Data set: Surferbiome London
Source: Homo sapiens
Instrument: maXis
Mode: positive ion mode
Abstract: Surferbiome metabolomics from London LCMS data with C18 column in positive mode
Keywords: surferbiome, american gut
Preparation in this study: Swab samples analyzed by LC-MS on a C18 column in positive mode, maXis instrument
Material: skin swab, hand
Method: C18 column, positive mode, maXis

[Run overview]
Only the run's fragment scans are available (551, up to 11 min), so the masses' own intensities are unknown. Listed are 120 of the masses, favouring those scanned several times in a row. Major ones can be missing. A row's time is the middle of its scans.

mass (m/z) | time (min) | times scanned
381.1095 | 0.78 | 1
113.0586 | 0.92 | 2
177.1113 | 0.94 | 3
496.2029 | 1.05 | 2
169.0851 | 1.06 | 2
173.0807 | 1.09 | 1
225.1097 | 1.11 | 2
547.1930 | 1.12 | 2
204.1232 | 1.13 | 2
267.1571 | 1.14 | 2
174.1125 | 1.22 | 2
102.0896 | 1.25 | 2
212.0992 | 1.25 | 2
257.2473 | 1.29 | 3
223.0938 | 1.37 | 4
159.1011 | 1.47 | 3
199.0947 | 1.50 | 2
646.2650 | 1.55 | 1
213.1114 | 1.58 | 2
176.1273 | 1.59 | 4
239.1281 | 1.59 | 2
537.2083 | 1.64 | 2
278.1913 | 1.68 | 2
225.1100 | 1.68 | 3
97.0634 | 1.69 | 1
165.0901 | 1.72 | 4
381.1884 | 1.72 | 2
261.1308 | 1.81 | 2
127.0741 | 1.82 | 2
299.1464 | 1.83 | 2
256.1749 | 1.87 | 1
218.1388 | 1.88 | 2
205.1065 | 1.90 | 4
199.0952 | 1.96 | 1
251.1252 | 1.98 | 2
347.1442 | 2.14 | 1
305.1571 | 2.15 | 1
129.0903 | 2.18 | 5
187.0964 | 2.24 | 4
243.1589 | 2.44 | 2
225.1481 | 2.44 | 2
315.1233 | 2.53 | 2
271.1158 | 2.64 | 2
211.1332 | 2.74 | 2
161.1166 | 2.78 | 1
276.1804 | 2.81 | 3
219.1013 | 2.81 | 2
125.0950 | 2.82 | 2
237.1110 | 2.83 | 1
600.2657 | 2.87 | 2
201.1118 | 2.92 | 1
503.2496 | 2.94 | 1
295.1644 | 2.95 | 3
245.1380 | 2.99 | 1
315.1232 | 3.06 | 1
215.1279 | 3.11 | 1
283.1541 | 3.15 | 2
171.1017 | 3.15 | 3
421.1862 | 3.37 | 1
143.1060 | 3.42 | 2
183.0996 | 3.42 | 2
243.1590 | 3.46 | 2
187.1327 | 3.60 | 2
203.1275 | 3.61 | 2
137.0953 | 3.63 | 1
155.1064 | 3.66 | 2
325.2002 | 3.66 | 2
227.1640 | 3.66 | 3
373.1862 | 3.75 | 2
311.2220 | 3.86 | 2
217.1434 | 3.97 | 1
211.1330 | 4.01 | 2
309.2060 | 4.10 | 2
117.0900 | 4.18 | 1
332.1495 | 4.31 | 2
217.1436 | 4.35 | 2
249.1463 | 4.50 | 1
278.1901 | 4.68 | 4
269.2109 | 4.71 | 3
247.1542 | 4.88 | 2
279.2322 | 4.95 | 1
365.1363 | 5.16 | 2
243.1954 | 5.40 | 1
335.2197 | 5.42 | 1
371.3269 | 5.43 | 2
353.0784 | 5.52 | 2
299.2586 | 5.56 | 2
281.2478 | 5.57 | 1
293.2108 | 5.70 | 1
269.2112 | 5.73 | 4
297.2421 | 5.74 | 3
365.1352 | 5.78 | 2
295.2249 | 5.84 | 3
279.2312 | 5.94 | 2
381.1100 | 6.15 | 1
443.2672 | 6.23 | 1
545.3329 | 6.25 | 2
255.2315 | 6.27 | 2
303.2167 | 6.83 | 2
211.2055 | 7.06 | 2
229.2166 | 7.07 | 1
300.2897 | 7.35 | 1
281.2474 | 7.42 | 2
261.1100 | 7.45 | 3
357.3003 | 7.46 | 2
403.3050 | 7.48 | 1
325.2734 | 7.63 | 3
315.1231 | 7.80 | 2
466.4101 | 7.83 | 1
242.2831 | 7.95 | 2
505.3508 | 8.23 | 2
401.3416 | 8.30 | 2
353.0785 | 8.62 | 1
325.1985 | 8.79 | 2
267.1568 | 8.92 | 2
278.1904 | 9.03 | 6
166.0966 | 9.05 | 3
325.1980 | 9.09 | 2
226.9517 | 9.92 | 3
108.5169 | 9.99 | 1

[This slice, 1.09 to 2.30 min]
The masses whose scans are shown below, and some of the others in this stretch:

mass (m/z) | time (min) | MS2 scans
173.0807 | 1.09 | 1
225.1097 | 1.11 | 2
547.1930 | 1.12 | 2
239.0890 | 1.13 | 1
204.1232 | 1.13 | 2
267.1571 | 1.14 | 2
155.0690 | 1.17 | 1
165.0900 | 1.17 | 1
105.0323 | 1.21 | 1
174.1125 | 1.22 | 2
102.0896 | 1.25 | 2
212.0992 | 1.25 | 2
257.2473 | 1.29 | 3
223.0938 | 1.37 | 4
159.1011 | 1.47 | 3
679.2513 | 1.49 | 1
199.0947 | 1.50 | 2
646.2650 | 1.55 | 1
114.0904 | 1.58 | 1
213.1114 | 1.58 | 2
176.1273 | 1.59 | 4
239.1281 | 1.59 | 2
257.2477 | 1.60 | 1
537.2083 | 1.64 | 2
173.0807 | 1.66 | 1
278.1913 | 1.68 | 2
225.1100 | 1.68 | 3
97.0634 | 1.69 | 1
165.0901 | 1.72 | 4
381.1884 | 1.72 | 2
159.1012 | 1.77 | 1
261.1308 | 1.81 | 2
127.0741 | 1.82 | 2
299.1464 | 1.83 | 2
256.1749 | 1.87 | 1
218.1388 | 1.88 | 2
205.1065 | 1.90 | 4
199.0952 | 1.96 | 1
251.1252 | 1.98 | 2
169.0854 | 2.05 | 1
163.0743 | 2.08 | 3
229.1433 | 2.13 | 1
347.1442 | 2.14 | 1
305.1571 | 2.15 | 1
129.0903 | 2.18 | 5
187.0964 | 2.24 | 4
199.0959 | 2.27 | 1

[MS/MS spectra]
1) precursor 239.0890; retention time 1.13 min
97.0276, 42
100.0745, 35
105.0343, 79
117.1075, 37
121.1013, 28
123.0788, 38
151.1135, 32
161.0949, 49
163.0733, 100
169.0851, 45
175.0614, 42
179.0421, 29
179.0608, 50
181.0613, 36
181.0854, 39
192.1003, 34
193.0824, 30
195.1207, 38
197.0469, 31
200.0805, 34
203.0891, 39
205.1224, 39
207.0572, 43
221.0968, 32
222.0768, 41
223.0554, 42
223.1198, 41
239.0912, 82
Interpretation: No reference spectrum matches. No formula scored well. Precursor loses CH2O2 to 193.0824.

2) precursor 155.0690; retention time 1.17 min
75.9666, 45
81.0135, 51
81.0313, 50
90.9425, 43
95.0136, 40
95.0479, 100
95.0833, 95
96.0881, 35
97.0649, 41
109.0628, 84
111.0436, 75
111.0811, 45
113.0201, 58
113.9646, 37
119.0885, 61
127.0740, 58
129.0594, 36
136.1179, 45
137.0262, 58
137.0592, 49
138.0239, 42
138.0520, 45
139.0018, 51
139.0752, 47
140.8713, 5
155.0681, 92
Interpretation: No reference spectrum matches. No formula scored well. Precursor loses CO to 127.0740, CH2O2 to 109.0628, C2H4O2 to 95.0479. Small ions: 97.0649 C6H9O+.

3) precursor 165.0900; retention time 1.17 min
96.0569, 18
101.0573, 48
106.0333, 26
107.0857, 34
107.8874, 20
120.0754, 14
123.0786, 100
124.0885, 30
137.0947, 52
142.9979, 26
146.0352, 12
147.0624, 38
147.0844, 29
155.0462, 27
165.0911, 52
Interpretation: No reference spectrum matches. No formula scored well. Precursor loses CO to 137.0947, C2H2O to 123.0786. Small ions: 107.0857 C8H11+.

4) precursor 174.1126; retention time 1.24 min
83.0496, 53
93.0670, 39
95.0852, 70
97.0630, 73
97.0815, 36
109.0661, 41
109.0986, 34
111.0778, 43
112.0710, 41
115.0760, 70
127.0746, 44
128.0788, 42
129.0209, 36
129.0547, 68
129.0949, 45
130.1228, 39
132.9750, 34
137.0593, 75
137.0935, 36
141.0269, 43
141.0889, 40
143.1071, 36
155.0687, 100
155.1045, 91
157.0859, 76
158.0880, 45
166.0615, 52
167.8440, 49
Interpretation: Ion formula C8H16NO3+; adduct and structure open. Much of the strong signal is not assigned to this ion.

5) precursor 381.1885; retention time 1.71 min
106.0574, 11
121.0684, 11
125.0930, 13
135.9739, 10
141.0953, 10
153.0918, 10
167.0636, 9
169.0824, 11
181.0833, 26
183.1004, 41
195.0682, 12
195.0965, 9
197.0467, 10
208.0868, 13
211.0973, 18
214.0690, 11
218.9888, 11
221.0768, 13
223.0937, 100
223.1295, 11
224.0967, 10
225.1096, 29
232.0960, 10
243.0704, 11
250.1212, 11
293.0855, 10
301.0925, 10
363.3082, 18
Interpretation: Ion formula probably C18H30NaO7+.
Fragment ions:
- 125.0930: C6H14NaO+
- 169.0824: C7H14NaO3+
- 181.0833: C8H14NaO3+
- 183.1004: C10H15O3+
- 208.0868: C15H12O+•
- 221.0768: C10H14NaO4+
- 223.0937: C10H16NaO4+
- 223.1295: C11H20NaO3+
- 225.1096: C10H18NaO4+

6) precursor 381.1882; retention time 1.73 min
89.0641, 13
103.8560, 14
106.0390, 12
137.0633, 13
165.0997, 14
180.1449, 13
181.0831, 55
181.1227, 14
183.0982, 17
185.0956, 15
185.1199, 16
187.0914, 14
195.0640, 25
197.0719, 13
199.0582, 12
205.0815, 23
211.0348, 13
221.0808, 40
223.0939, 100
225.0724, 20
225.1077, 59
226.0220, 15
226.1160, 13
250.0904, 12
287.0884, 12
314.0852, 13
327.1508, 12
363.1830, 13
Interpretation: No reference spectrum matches. No formula scored well. Small ions: 106.0390 C5H4N3+.

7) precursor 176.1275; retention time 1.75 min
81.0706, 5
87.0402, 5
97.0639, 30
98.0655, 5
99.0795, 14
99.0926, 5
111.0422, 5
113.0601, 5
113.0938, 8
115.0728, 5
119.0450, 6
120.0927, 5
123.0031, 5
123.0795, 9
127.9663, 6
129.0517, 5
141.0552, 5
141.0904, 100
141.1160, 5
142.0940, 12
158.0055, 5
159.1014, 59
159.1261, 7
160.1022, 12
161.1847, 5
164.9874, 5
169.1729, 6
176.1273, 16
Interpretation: Ion formula C8H18NO3+; adduct and structure open. A better scan would help confirm this.
Fragment ions:
- 97.0639: C6H9O+
- 99.0795: C6H11O+ (C2H7NO2 lost)
- 113.0601: C6H9O2+
- 123.0795: C8H11O+ (2 H2O + NH3 lost)
- 141.0904: C8H13O2+ (H2O + NH3 lost)
- 159.1014: C8H15O3+ (NH3 lost)
- 176.1273: C8H18NO3+ precursor

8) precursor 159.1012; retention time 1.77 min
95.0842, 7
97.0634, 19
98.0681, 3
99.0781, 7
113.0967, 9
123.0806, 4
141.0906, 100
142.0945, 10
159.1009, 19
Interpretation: Ion formula C8H15O3+; adduct and structure open. A better scan would help confirm this.
Fragment ions:
- 95.0842: C7H11+ (CH2O2 + H2O lost)
- 97.0634: C6H9O+ (C2H6O2 lost)
- 141.0906: C8H13O2+ (H2O lost)
- 159.1009: C8H15O3+ precursor

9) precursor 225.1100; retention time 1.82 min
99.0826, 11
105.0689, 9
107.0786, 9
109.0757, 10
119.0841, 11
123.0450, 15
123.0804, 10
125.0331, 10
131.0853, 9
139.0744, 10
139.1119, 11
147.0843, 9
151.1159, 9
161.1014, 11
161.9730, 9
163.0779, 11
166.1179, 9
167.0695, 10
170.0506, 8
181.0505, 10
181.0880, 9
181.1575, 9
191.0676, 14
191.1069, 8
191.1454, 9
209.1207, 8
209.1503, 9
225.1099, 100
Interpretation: Ion formula probably C10H18NaO4+. This spectrum alone may not be enough to confirm it.

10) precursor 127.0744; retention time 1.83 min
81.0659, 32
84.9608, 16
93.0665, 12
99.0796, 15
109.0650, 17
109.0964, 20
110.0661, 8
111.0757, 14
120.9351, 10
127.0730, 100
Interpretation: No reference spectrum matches. No formula scored well. Precursor loses CO to 99.0796. Small ions: 109.0650 C7H9O+.

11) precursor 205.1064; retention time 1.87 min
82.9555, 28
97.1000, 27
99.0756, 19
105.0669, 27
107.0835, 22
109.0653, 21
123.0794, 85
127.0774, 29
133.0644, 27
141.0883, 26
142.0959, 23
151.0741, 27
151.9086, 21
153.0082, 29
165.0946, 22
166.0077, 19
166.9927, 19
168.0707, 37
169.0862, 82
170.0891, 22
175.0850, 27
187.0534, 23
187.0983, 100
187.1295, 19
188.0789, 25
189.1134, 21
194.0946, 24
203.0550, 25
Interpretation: Ion formula C9H17O5+; adduct and structure open. A better scan would help confirm this. Much of the strong signal is not assigned to this ion.

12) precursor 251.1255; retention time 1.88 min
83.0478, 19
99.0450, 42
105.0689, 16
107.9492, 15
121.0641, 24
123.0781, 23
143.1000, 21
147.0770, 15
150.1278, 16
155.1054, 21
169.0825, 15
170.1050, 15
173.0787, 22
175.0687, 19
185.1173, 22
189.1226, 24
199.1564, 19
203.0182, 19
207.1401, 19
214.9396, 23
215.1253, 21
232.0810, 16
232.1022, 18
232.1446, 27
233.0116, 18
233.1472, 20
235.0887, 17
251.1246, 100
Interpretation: Ion formula probably C12H20NaO4+. This ion alone may not settle the call.

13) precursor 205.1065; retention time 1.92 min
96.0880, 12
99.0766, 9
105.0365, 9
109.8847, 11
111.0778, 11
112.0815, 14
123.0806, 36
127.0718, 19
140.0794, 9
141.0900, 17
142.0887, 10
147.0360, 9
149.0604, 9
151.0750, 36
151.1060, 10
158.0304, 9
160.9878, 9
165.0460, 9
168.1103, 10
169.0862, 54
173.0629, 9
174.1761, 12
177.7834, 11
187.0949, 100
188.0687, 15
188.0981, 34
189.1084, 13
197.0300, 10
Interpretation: Ion formula probably C9H17O5+.
Fragment ions:
- 123.0806: C8H11O+
- 141.0900: C8H13O2+ (CH2O2 + H2O lost)
- 151.0750: C9H11O2+ (3 H2O lost)
- 169.0862: C9H13O3+ (2 H2O lost)
- 187.0949: C9H15O4+ (H2O lost)

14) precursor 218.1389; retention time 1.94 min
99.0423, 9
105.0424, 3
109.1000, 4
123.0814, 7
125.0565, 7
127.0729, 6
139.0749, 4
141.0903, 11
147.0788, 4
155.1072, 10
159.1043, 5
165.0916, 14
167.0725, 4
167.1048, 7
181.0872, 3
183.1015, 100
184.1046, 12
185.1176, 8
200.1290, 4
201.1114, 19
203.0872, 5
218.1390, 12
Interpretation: C10H20NO4+; most likely C10H16O4 as [M+NH4]+. No structure assigned. A better scan would help confirm this.
Fragment ions:
- 109.1000: C8H13+
- 139.0749: C8H11O2+
- 141.0903: C8H13O2+ (C2H7NO2 lost)
- 183.1015: C10H15O3+ (H2O + NH3 lost)
- 201.1114: C10H17O4+ (NH3 lost)
- 218.1390: C10H20NO4+ precursor
Possible structures for C10H16O4 [M+NH4]+ (probability):
- 6,9-dioxo-decanoic acid, CC(=O)CCC(=O)CCCCC(=O)O, p=0.06
- 2-[1-(carboxymethyl)cyclohexyl]acetic acid, O=C(O)CC1(CC(=O)O)CCCCC1, p=0.04
- CC12CCC3(C)C(C)(OOC3(C)O1)O2, p=0.03
- other, p=0.87

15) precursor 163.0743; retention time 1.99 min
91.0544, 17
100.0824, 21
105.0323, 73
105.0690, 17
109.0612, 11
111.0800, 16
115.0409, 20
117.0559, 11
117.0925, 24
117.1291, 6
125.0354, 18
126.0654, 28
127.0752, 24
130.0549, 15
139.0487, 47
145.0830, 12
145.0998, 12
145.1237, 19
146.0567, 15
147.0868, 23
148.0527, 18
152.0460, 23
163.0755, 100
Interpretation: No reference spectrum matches. No formula scored well. Small ions: 127.0752 C7H11O2+, 105.0690 C8H9+, 91.0544 C7H7+. Commonly read as 91.0544 (benzyl or tropylium), though other structures fit.

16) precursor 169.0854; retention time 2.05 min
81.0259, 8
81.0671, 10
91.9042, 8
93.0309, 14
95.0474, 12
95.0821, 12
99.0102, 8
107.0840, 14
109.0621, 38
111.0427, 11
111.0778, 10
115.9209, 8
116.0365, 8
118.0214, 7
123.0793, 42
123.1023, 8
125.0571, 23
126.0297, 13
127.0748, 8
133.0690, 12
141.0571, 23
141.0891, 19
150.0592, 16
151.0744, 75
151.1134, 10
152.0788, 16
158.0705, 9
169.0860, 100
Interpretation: Ion formula probably C9H13O3+.

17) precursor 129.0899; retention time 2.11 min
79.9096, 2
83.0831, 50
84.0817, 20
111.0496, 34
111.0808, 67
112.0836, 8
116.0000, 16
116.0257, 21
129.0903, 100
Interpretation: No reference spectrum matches. No formula scored well. Precursor loses CH2O2 to 83.0831. Small ions: 111.0808 C7H11O+.

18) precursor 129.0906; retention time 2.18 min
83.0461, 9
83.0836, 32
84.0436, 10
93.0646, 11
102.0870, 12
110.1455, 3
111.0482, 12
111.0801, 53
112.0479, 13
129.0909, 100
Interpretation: C7H13O2+; most likely C7H12O2 as [M+H]+. No structure assigned.

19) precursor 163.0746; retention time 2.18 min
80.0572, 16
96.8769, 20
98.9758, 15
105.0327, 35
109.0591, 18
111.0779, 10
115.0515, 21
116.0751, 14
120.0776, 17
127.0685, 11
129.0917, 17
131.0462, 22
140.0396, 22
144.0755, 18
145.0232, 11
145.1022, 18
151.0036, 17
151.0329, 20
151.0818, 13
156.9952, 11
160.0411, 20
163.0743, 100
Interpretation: Ion formula probably C10H11O2+. A better scan would help confirm this. Much of the strong signal is not assigned to this ion.

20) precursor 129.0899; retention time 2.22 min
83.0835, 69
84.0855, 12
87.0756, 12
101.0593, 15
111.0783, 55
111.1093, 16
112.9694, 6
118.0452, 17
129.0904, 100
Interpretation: Ion formula C7H13O2+; adduct and structure open.

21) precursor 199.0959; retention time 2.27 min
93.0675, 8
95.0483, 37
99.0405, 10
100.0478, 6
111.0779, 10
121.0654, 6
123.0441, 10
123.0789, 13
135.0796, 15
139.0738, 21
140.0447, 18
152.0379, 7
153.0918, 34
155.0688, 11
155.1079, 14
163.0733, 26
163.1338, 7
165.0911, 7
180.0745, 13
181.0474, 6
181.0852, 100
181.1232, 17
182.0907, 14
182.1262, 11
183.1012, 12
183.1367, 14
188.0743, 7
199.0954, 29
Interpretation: Ion formula C10H15O4+; adduct and structure open.

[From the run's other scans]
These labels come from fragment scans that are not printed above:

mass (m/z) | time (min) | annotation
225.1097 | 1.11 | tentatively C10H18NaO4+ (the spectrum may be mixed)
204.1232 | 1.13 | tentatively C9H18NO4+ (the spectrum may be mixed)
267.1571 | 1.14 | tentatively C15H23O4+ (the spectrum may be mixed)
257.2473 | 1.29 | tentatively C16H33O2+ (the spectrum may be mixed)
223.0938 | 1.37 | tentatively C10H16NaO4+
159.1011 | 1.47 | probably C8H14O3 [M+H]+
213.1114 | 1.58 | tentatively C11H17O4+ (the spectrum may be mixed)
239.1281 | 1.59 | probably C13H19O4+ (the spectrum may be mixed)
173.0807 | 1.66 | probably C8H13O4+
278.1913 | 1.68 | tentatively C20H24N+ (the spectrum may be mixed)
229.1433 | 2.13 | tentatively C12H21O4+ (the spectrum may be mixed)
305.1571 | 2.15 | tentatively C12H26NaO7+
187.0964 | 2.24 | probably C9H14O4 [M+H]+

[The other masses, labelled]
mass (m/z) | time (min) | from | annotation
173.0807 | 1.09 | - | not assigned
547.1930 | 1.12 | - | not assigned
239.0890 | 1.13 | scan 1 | not assigned
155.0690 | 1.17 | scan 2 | not assigned
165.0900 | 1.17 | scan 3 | not assigned
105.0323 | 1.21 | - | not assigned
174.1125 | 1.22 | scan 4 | probably C8H16NO3+ (the spectrum may be mixed)
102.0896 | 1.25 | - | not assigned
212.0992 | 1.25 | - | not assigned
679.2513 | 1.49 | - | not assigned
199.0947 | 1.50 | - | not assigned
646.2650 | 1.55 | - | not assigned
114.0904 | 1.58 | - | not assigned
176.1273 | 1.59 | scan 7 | probably C8H18NO3+
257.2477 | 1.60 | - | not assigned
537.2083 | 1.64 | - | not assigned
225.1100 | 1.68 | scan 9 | tentatively C10H18NaO4+
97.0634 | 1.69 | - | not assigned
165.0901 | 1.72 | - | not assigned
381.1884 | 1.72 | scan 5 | tentatively C18H30NaO7+
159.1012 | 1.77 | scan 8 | probably C8H15O3+
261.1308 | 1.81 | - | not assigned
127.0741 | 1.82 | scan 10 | not assigned
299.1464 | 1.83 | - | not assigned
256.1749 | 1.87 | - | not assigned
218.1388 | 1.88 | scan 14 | probably C10H16O4 [M+NH4]+
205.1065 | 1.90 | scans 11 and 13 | probably C9H17O5+ (the spectrum may be mixed)
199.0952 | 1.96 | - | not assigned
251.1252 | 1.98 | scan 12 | tentatively C12H20NaO4+
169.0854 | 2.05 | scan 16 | tentatively C9H13O3+
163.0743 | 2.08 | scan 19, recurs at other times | tentatively C10H11O2+ (the spectrum may be mixed) (perhaps background, or a peak's tail)
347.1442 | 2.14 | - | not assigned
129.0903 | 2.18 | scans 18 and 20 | probably C7H12O2 [M+H]+
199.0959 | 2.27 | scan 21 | probably C10H15O4+